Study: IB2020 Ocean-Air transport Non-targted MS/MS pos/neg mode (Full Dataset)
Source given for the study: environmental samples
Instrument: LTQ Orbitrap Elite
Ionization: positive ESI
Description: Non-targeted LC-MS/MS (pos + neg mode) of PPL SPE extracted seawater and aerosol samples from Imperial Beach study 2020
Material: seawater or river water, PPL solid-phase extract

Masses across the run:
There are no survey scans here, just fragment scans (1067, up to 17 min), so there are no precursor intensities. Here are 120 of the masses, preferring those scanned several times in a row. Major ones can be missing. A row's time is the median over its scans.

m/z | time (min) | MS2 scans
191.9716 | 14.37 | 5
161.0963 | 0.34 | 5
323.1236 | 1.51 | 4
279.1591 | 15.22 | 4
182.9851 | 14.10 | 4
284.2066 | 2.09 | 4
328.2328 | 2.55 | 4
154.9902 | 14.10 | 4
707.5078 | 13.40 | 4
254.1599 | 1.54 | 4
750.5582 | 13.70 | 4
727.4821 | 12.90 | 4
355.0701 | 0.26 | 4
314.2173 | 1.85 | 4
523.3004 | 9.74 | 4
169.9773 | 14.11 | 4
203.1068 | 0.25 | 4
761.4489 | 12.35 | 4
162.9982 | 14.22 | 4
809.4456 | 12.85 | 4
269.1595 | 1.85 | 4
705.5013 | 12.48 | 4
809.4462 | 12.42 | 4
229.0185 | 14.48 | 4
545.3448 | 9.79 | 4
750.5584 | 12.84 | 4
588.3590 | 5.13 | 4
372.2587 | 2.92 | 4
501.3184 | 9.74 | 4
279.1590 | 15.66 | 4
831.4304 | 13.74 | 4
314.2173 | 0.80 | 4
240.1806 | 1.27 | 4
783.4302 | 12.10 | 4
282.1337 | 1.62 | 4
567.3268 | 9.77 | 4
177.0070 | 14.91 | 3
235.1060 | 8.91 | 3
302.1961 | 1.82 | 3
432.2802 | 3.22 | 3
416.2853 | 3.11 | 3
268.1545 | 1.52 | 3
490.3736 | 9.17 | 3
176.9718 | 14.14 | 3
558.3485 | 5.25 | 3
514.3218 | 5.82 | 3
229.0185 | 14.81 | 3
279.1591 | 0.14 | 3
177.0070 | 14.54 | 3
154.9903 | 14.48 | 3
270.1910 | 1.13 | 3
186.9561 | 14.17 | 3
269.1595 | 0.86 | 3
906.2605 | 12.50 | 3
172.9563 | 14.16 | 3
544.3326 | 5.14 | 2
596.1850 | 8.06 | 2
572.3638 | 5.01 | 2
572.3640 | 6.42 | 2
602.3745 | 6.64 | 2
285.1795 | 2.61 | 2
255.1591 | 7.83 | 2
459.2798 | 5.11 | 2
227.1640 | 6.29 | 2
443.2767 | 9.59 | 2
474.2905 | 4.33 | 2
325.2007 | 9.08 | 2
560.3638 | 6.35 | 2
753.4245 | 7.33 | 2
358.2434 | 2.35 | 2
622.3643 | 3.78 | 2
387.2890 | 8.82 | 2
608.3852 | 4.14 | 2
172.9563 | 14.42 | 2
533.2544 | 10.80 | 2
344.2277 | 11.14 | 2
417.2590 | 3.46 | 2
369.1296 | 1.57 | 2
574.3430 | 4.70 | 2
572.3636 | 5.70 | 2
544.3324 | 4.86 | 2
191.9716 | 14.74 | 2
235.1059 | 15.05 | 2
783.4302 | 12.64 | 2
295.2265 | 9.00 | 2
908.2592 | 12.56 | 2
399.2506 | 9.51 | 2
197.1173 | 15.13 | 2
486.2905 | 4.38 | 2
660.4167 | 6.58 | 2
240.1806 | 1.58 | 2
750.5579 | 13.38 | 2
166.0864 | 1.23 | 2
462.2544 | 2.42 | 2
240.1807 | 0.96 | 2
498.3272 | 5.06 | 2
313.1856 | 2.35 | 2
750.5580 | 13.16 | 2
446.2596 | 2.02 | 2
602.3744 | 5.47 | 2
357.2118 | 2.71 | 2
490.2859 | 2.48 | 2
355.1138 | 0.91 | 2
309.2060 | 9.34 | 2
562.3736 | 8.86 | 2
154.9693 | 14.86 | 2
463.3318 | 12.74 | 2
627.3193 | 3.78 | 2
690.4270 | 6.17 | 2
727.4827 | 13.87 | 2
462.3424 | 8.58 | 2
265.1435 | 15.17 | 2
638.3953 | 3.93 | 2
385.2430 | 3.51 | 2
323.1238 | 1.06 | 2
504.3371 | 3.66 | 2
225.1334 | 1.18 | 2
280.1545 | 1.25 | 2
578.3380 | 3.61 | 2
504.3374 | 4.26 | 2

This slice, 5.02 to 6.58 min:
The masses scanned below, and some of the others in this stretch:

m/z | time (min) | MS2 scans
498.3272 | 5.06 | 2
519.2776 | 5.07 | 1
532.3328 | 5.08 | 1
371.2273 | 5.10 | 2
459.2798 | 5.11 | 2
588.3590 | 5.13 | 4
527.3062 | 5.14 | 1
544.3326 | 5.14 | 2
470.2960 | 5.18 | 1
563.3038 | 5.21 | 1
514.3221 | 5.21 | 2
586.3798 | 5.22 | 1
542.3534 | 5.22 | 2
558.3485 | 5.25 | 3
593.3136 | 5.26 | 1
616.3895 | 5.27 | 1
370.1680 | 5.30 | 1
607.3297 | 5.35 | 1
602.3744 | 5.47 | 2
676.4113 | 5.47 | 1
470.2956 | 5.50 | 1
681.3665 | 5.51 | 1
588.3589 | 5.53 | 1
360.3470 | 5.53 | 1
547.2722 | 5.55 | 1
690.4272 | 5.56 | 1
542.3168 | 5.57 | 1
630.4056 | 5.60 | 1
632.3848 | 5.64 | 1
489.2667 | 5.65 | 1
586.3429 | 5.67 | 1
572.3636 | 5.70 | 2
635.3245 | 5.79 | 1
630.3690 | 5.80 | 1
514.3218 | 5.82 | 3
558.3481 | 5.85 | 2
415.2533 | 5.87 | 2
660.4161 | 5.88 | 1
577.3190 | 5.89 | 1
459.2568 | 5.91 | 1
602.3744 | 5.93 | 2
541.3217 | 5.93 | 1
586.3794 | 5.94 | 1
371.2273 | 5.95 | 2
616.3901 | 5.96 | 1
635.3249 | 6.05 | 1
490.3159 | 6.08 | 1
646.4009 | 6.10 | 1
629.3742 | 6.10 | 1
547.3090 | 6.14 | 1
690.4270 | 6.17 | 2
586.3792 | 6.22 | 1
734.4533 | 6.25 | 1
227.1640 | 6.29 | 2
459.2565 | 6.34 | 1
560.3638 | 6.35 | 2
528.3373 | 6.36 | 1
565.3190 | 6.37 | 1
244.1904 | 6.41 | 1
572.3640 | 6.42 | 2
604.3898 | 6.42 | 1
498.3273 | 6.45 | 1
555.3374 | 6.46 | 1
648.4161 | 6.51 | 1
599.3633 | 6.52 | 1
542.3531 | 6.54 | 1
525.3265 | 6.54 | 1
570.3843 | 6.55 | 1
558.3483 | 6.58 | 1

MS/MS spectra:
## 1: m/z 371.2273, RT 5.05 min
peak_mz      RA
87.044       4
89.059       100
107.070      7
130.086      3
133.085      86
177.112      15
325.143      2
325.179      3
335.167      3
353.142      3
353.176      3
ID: Tentatively Octaethylene glycol, OCCOCCOCCOCCOCCOCCOCCOCCO (C16H34O9, [M+H]+). Estimated probability 0.57. Likely class: Organooxygen compounds.
Candidates for C16H34O9 [M+H]+, with the chance of each:
Octaethylene glycol, OCCOCCOCCOCCOCCOCCOCCOCCO, p=57%
none of these, p=43%
Peak assignments:
177.112 = C8H17O4+
107.070 = C4H11O3+
89.059 = C4H9O2+

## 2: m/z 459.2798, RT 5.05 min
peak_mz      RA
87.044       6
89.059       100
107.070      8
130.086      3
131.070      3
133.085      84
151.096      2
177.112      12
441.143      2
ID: [M+H]+ of C20H42O11, probably decaethylene glycol, OCCOCCOCCOCCOCCOCCOCCOCCOCCOCCO. Estimated probability 0.71. Likely class: Organooxygen compounds.
Candidates for C20H42O11 [M+H]+, with the chance of each:
decaethylene glycol, OCCOCCOCCOCCOCCOCCOCCOCCOCCOCCO, p=71%
none of these, p=29%
Peak assignments:
177.112 = C8H17O4+
107.070 = C4H11O3+
89.059 = C4H9O2+
87.044 = C4H7O2+

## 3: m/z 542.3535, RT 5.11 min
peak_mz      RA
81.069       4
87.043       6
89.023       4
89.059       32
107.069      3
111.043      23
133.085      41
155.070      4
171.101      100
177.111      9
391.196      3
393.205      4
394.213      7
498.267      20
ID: Ranked ion formulas (unconfirmed): C25H52NO11+ 0.71. The first would be C25H48O11 as [M+NH4]+. Assuming C25H52NO11+: fragments: 177.111 C8H17O4+, 171.101 C9H15O3+, 155.070 C8H11O3+, 111.043 C6H7O2+, 89.059 C4H9O2+, 87.043 C4H7O2+.

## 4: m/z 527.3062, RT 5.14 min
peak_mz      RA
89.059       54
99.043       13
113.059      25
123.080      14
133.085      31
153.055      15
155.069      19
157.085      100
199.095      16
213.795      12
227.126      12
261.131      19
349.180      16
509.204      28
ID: Best ion formula, uncertain: C24H47O12+. A better scan would help confirm this. Estimated probability 0.80.
Candidates for C24H46O12 [M+H]+, with the chance of each:
C#COCCOCCOCCOCCOCCOCCOCCOCCOCCOCCOCCO, p=14%
C=C(C)C(=O)OCCOCCOCCOCCOCCOCCOCCOCCOCCOCCO, p=11%
O=C(CCCCCCC(=O)OCCOCCOCCOCCO)OCCOCCOCCOCCO, p=7%
none of these, p=68%
Peak assignments:
261.131 = C12H21O6+
227.126 = C12H19O4+
157.085 = C8H13O3+
155.069 = C8H11O3+
153.055 = C8H9O3+
123.080 = C8H11O+
113.059 = C6H9O2+
99.043 = C5H7O2+
89.059 = C4H9O2+

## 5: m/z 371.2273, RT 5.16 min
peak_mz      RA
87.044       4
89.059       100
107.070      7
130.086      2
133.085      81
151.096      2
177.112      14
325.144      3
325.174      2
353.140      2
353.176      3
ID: Tentatively Octaethylene glycol, OCCOCCOCCOCCOCCOCCOCCOCCO (C16H34O9, [M+H]+). Estimated probability 0.57. Likely class: Organooxygen compounds.
Candidates for C16H34O9 [M+H]+, with the chance of each:
Octaethylene glycol, OCCOCCOCCOCCOCCOCCOCCOCCO, p=57%
none of these, p=43%
Peak assignments:
177.112 = C8H17O4+
107.070 = C4H11O3+
89.059 = C4H9O2+

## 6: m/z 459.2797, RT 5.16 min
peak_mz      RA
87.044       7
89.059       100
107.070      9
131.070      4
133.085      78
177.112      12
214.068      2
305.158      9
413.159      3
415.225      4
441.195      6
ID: [M+H]+ of C20H42O11, probably decaethylene glycol, OCCOCCOCCOCCOCCOCCOCCOCCOCCOCCO. Estimated probability 0.70. Likely class: Organooxygen compounds.
Candidates for C20H42O11 [M+H]+, with the chance of each:
decaethylene glycol, OCCOCCOCCOCCOCCOCCOCCOCCOCCOCCO, p=70%
none of these, p=30%
Peak assignments:
177.112 = C8H17O4+
131.070 = C6H11O3+
107.070 = C4H11O3+
89.059 = C4H9O2+
87.044 = C4H7O2+

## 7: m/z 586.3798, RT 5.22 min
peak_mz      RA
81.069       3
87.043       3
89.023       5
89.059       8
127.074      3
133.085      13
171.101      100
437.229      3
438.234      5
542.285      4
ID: Fragments with one fitting formula: 171.101 C9H15O3+, 89.059 C4H9O2+, 89.023 C3H5O3+.

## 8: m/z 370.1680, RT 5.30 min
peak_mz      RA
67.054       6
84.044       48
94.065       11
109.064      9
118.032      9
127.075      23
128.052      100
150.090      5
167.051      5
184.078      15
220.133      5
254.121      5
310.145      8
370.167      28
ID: Likely formula C18H27NO5S ([M+H]+, ion C18H28NO5S+). Estimated probability 0.84.
Peak assignments:
370.167 = precursor
220.133 = C13H18NO2+
184.078 = C9H14NOS+
167.051 = C9H11OS+
150.090 = C9H12NO+
128.052 = C6H10NS+
127.075 = C7H11O2+
118.032 = C4H8NOS+
109.064 = C7H9O+
94.065 = C6H8N+
84.044 = C4H6NO+
67.054 = C5H7+

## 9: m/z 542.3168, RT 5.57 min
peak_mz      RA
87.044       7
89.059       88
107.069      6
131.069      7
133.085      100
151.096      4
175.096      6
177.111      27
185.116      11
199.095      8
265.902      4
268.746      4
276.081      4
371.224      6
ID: Likely formula C24H44O12 ([M+NH4]+, ion C24H48NO12+). Estimated probability 0.95.
Peak assignments:
199.095 = C10H15O4+
185.116 = C10H17O3+
177.111 = C8H17O4+
175.096 = C8H15O4+
151.096 = C6H15O4+
131.069 = C6H11O3+
107.069 = C4H11O3+
89.059 = C4H9O2+
87.044 = C4H7O2+

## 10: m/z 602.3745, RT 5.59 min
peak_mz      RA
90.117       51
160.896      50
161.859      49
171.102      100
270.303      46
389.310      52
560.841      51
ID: Composition C27H56NO13+; not identified further. A better scan would help confirm this.

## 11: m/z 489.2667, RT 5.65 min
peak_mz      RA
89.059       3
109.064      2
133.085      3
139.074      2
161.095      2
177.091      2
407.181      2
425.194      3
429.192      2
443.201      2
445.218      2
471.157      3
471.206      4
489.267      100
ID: Fragments with one fitting formula: 109.064 C7H9O+, 89.059 C4H9O2+. Commonly read as 89.059 (polyethylene glycol unit), though other structures fit.

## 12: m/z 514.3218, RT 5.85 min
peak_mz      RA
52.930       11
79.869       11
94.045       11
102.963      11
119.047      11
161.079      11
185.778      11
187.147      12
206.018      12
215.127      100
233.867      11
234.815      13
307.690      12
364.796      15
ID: Best ion formula, uncertain: C23H48NO11+. A better scan would help confirm this.

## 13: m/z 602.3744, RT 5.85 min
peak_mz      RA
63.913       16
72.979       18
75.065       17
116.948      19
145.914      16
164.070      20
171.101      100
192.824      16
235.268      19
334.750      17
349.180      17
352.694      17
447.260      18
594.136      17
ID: Composition C27H56NO13+; not identified further. A better scan would help confirm this.

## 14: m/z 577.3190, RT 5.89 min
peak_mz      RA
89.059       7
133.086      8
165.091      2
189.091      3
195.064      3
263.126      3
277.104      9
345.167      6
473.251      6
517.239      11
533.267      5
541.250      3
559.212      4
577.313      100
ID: Fragments with one fitting formula: 89.059 C4H9O2+. Commonly read as 89.059 (polyethylene glycol unit), though other structures fit.

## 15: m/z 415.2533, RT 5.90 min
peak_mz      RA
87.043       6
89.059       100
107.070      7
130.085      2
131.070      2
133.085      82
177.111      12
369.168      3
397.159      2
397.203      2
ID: Tentatively Nonaethylene glycol, OCCOCCOCCOCCOCCOCCOCCOCCOCCO (C18H38O10, [M+H]+). Estimated probability 0.59. Likely class: Organooxygen compounds.
Candidates for C18H38O10 [M+H]+, with the chance of each:
Nonaethylene glycol, OCCOCCOCCOCCOCCOCCOCCOCCOCCO, p=59%
none of these, p=41%
Peak assignments:
177.111 = C8H17O4+
107.070 = C4H11O3+
89.059 = C4H9O2+
87.043 = C4H7O2+

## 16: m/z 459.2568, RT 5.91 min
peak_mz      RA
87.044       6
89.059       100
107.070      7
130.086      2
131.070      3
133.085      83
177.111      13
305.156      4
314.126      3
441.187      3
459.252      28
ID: Fragments with one fitting formula: 107.070 C4H11O3+, 89.059 C4H9O2+, 87.044 C4H7O2+. Commonly read as 89.059 (polyethylene glycol unit), though other structures fit. Ranked ion formulas (unconfirmed): C21H40NaO9+ 0.09.

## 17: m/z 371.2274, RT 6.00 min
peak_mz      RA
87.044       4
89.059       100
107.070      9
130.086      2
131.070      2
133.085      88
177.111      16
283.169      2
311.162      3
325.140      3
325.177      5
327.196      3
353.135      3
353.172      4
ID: Tentatively Octaethylene glycol, OCCOCCOCCOCCOCCOCCOCCOCCO (C16H34O9, [M+H]+). Estimated probability 0.56. Likely class: Organooxygen compounds.
Candidates for C16H34O9 [M+H]+, with the chance of each:
Octaethylene glycol, OCCOCCOCCOCCOCCOCCOCCOCCO, p=56%
none of these, p=44%
Peak assignments:
177.111 = C8H17O4+
107.070 = C4H11O3+
89.059 = C4H9O2+
87.044 = C4H7O2+

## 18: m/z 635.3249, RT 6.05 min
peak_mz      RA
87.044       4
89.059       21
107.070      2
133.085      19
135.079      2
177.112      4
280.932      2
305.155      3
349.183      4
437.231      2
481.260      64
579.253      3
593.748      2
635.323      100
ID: Best ion formula, uncertain: C28H52NaO14+. Another ion of the same compound would help confirm this. Estimated probability 0.54.
Peak assignments:
635.323 = precursor
481.260 = C20H42NaO11+
349.183 = C14H30NaO8+
305.155 = C12H26NaO7+
177.112 = C8H17O4+
89.059 = C4H9O2+
87.044 = C4H7O2+

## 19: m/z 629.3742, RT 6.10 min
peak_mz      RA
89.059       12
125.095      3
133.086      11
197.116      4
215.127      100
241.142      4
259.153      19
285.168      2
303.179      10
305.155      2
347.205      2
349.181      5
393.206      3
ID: Likely formula C29H56O14 ([M+H]+, ion C29H57O14+). Estimated probability 0.93.
Candidates for C29H56O14 [M+H]+, with the chance of each:
O=C(O)CCCCCCCC(=O)OCCOCCOCCOCCOCCOCCOCCOCCOCCOCCO (in silico), p=14%
O=C(CCCCCCCC(=O)OCCOCCOCCOCCOCCO)OCCOCCOCCOCCOCCO (in silico), p=3%
O=C(CCCCCCCC(=O)OCCOCCOCCOCCOCCOCCO)OCCOCCOCCOCCO (in silico), p=3%
none of these, p=80%
Peak assignments:
303.179 = C15H27O6+
259.153 = C13H23O5+
241.142 = C13H21O4+
215.127 = C11H19O4+
89.059 = C4H9O2+

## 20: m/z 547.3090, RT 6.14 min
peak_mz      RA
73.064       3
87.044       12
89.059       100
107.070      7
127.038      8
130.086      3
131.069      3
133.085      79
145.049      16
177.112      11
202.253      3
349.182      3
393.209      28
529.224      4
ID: Fragments with one fitting formula: 145.049 C6H9O4+, 127.038 C6H7O3+, 107.070 C4H11O3+, 89.059 C4H9O2+, 87.044 C4H7O2+. Commonly read as 89.059 (polyethylene glycol unit), though other structures fit. Ranked ion formulas (unconfirmed): C25H48NaO11+ 0.08.

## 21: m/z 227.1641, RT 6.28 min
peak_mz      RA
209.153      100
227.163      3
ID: Likely formula C13H22O3 ([M+H]+, ion C13H23O3+). Estimated probability 0.79.
Peak assignments:
227.163 = precursor
209.153 = C13H21O2+

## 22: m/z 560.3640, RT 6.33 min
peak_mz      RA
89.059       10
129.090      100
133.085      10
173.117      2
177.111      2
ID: Likely formula C25H50O12 ([M+NH4]+, ion C25H54NO12+). Estimated probability 0.99.
Candidates for C25H50O12 [M+NH4]+, with the chance of each:
CCC(C)C(=O)OCCOCCOCCOCCOCCOCCOCCOCCOCCOCCO, p=19%
CCCCC(=O)OCCOCCOCCOCCOCCOCCOCCOCCOCCOCCO (in silico), p=7%
CC(C)CC(=O)OCCOCCOCCOCCOCCOCCOCCOCCOCCOCCO (in silico), p=5%
none of these, p=69%
Peak assignments:
129.090 = C7H13O2+
89.059 = C4H9O2+

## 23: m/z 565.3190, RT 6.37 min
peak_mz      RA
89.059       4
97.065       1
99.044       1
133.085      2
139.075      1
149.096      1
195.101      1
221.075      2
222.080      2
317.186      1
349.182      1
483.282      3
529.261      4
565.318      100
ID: Comes out with scan 22, and the two masses fit one molecule, C25H50O12, as [M+NH4]+ there and [M+Na]+ here. So this ion is probably C25H50NaO12+.

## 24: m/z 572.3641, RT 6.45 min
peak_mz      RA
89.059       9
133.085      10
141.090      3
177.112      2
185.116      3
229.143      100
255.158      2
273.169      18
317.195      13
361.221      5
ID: Tentatively O=C(CCCCCCCCC(=O)OCCOCCOCCOCCO)OCCOCCOCCOCCO (C26H50O12, [M+NH4]+). Estimated probability 0.67.
Candidates for C26H50O12 [M+NH4]+, with the chance of each:
O=C(CCCCCCCCC(=O)OCCOCCOCCOCCO)OCCOCCOCCOCCO, p=67%
none of these, p=33%
Peak assignments:
273.169 = C14H25O5+
229.143 = C12H21O4+
89.059 = C4H9O2+

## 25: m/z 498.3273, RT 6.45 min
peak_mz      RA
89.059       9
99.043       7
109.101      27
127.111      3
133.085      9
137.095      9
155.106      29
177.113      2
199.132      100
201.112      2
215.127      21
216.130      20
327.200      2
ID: Best ion formula, uncertain: C23H48NO10+. Estimated probability 0.51.
Peak assignments:
215.127 = C11H19O4+
199.132 = C11H19O3+
155.106 = C9H15O2+
137.095 = C9H13O+
109.101 = C8H13+
99.043 = C5H7O2+
89.059 = C4H9O2+

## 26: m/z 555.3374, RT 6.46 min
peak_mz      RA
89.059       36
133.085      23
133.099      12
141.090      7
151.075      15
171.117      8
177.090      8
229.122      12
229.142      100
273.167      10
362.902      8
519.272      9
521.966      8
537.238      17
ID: Comes out with scan 24, and the two masses fit one molecule, C26H50O12, as [M+NH4]+ there and [M+H]+ here. The ion is then C26H51O12+.
Peak assignments:
273.167 = C14H25O5+
229.142 = C12H21O4+
229.122 = C15H17O2+
177.090 = C11H13O2+
171.117 = C13H15+
151.075 = C9H11O2+
141.090 = C8H13O2+
89.059 = C4H9O2+

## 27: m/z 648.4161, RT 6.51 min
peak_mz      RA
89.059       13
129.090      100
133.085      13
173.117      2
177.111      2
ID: Likely formula C29H58O14 ([M+NH4]+, ion C29H62NO14+). Estimated probability 0.99.
Candidates for C29H58O14 [M+NH4]+, with the chance of each:
CCC(C)C(=O)OCCOCCOCCOCCOCCOCCOCCOCCOCCOCCOCCOCCO, p=18%
CC(C)CC(=O)OCCOCCOCCOCCOCCOCCOCCOCCOCCOCCOCCOCCO (in silico), p=6%
CCCCC(=O)OCCOCCOCCOCCOCCOCCOCCOCCOCCOCCOCCOCCO (in silico), p=5%
none of these, p=71%
Peak assignments:
129.090 = C7H13O2+
89.059 = C4H9O2+

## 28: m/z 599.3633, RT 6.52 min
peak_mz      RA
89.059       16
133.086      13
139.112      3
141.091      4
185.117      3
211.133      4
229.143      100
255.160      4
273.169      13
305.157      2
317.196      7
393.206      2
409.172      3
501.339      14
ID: Likely formula C28H54O13 ([M+H]+, ion C28H55O13+). Estimated probability 0.92.
Candidates for C28H54O13 [M+H]+, with the chance of each:
O=C(O)CCCCCCCCC(=O)OCCOCCOCCOCCOCCOCCOCCOCCOCCO (in silico), p=20%
none of these, p=80%
Peak assignments:
501.339 = C27H49O8+
273.169 = C14H25O5+
229.143 = C12H21O4+
89.059 = C4H9O2+

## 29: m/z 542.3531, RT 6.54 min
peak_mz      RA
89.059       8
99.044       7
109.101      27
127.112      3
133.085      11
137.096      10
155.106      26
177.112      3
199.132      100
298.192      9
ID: Best ion formula, uncertain: C25H52NO11+. Estimated probability 0.83.
Peak assignments:
199.132 = C11H19O3+
155.106 = C9H15O2+
137.096 = C9H13O+
109.101 = C8H13+
99.044 = C5H7O2+
89.059 = C4H9O2+

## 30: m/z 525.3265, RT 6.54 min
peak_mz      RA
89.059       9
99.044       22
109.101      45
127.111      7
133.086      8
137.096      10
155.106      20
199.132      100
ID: Best ion formula, uncertain: C25H49O11+. Another ion of the same compound would help confirm this. Estimated probability 0.78.
Peak assignments:
199.132 = C11H19O3+
155.106 = C9H15O2+
137.096 = C9H13O+
127.111 = C8H15O+
109.101 = C8H13+
99.044 = C5H7O2+
89.059 = C4H9O2+

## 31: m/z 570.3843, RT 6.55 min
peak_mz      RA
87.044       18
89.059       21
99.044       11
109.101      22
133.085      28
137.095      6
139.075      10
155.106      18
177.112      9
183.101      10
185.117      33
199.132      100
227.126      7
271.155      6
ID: Best ion formula, uncertain: C27H56NO11+. Another ion of the same compound would help confirm this. Estimated probability 0.68.
Peak assignments:
227.126 = C12H19O4+
199.132 = C11H19O3+
185.117 = C10H17O3+
183.101 = C10H15O3+
177.112 = C8H17O4+
155.106 = C9H15O2+
139.075 = C8H11O2+
137.095 = C9H13O+
109.101 = C8H13+
99.044 = C5H7O2+
89.059 = C4H9O2+
87.044 = C4H7O2+

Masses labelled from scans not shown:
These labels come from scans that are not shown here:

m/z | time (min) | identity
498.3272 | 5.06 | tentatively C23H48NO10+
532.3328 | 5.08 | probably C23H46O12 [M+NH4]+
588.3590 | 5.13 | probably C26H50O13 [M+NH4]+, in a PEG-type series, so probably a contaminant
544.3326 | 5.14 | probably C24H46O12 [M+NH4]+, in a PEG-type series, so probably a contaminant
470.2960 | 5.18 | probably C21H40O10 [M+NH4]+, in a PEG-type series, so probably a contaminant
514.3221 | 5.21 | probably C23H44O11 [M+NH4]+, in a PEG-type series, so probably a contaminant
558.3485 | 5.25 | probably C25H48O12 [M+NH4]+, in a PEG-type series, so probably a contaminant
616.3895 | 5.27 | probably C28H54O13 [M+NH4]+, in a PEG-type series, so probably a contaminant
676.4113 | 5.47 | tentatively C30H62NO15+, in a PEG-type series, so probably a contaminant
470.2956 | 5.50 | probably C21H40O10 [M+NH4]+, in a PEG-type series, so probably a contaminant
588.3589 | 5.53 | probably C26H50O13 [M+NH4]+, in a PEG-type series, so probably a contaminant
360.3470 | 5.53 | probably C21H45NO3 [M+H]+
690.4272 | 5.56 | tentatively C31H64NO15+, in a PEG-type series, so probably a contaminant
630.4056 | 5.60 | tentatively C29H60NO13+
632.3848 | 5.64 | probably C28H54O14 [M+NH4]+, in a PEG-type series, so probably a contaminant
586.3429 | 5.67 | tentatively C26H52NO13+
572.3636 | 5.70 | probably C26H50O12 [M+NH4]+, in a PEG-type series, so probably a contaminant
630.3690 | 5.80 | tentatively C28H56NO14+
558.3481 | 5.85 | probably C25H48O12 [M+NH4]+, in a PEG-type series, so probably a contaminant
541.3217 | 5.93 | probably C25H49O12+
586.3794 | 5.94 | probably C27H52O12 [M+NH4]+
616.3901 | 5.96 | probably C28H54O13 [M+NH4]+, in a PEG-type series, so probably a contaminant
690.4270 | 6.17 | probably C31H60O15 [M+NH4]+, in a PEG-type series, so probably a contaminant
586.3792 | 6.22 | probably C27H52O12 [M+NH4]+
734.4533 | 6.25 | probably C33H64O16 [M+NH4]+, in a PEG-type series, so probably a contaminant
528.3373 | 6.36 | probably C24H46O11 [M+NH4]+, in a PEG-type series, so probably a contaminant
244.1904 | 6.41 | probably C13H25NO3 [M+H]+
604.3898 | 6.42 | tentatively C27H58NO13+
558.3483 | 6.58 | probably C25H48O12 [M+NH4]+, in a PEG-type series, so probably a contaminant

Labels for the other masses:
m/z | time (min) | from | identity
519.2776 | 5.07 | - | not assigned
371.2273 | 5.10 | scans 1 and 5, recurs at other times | tentatively Octaethylene glycol, C16H34O9 [M+H]+, usually a lab contaminant (perhaps background, or a peak's tail)
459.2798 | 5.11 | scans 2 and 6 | likely decaethylene glycol, C20H42O11 [M+H]+, usually a lab contaminant
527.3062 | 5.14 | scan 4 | tentatively C24H47O12+
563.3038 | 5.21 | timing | probably [M+Na]+ of the molecule that gives 558.3485 (C25H48O12), in a PEG-type series, so probably a contaminant
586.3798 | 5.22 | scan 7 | not assigned
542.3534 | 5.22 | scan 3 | not assigned
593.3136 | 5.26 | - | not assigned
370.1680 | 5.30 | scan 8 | probably C18H27NO5S [M+H]+
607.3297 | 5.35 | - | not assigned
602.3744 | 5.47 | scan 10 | probably C27H56NO13+, in a PEG-type series, so probably a contaminant
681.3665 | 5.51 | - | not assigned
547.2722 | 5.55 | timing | probably [M+Na]+ of the molecule that gives 542.3168 (C24H44O12)
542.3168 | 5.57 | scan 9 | probably C24H44O12 [M+NH4]+
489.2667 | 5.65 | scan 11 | not assigned
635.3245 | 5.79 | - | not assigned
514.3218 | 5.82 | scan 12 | tentatively C23H48NO11+, in a PEG-type series, so probably a contaminant
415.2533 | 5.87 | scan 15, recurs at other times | tentatively Nonaethylene glycol, C18H38O10 [M+H]+, usually a lab contaminant (perhaps background, or a peak's tail)
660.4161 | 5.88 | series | likely a PEG-type polymer or detergent, one of a series 44.026 Da apart in neutral mass
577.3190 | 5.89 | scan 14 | not assigned
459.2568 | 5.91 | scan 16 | not assigned
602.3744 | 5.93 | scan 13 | probably C27H56NO13+, in a PEG-type series, so probably a contaminant
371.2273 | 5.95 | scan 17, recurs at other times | tentatively Octaethylene glycol, C16H34O9 [M+H]+, usually a lab contaminant (perhaps background, or a peak's tail)
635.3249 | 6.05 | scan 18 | tentatively C28H52NaO14+
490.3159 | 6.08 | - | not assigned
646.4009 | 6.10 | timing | probably [M+NH4]+ of the molecule that gives 629.3742 (C29H56O14)
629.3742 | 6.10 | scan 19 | probably C29H56O14 [M+H]+
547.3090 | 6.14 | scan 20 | not assigned
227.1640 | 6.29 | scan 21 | probably C13H22O3 [M+H]+
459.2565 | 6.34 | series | likely a PEG-type polymer or detergent, one of a series 44.026 Da apart in neutral mass
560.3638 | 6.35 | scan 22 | probably C25H50O12 [M+NH4]+
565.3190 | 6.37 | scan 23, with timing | probably [M+Na]+ of the molecule that gives 560.3638 (C25H50O12)
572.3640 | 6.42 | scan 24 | tentatively O=C(CCCCCCCCC(=O)OCCOCCOCCOCCO)OCCOCCOCCOCCO, C26H50O12 [M+NH4]+, usually a lab contaminant
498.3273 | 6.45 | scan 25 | tentatively C23H48NO10+
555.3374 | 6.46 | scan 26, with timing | probably [M+H]+ of the molecule that gives 572.3640 (tentatively O=C(CCCCCCCCC(=O)OCCOCCOCCOCCO)OCCOCCOCCOCCO), usually a lab contaminant
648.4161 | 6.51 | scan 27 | probably C29H58O14 [M+NH4]+
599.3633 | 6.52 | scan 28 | probably C28H54O13 [M+H]+
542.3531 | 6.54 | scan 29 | tentatively C25H52NO11+
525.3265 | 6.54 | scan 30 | tentatively C25H49O11+
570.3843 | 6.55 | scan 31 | tentatively C27H56NO11+

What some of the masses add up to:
- At 5.25 min, 2 masses probably come from one molecule, C25H48O12, in a PEG-type series, so probably a contaminant: 558.3485 [M+NH4]+ and 563.3038 [M+Na]+.
- At 5.57 min, 2 masses probably come from one molecule, C24H44O12: 542.3168 [M+NH4]+ and 547.2722 [M+Na]+.
- At 6.10 min, 2 masses probably come from one molecule, C29H56O14: 629.3742 [M+H]+ and 646.4009 [M+NH4]+.
- At 6.35 min, 2 masses probably come from one molecule, C25H50O12: 560.3638 [M+NH4]+ and 565.3190 [M+Na]+.
- At 6.42 min, 2 masses probably come from one molecule, tentatively O=C(CCCCCCCCC(=O)OCCOCCOCCOCCO)OCCOCCOCCOCCO (C26H50O12), usually a lab contaminant: 572.3640 [M+NH4]+ and 555.3374 [M+H]+.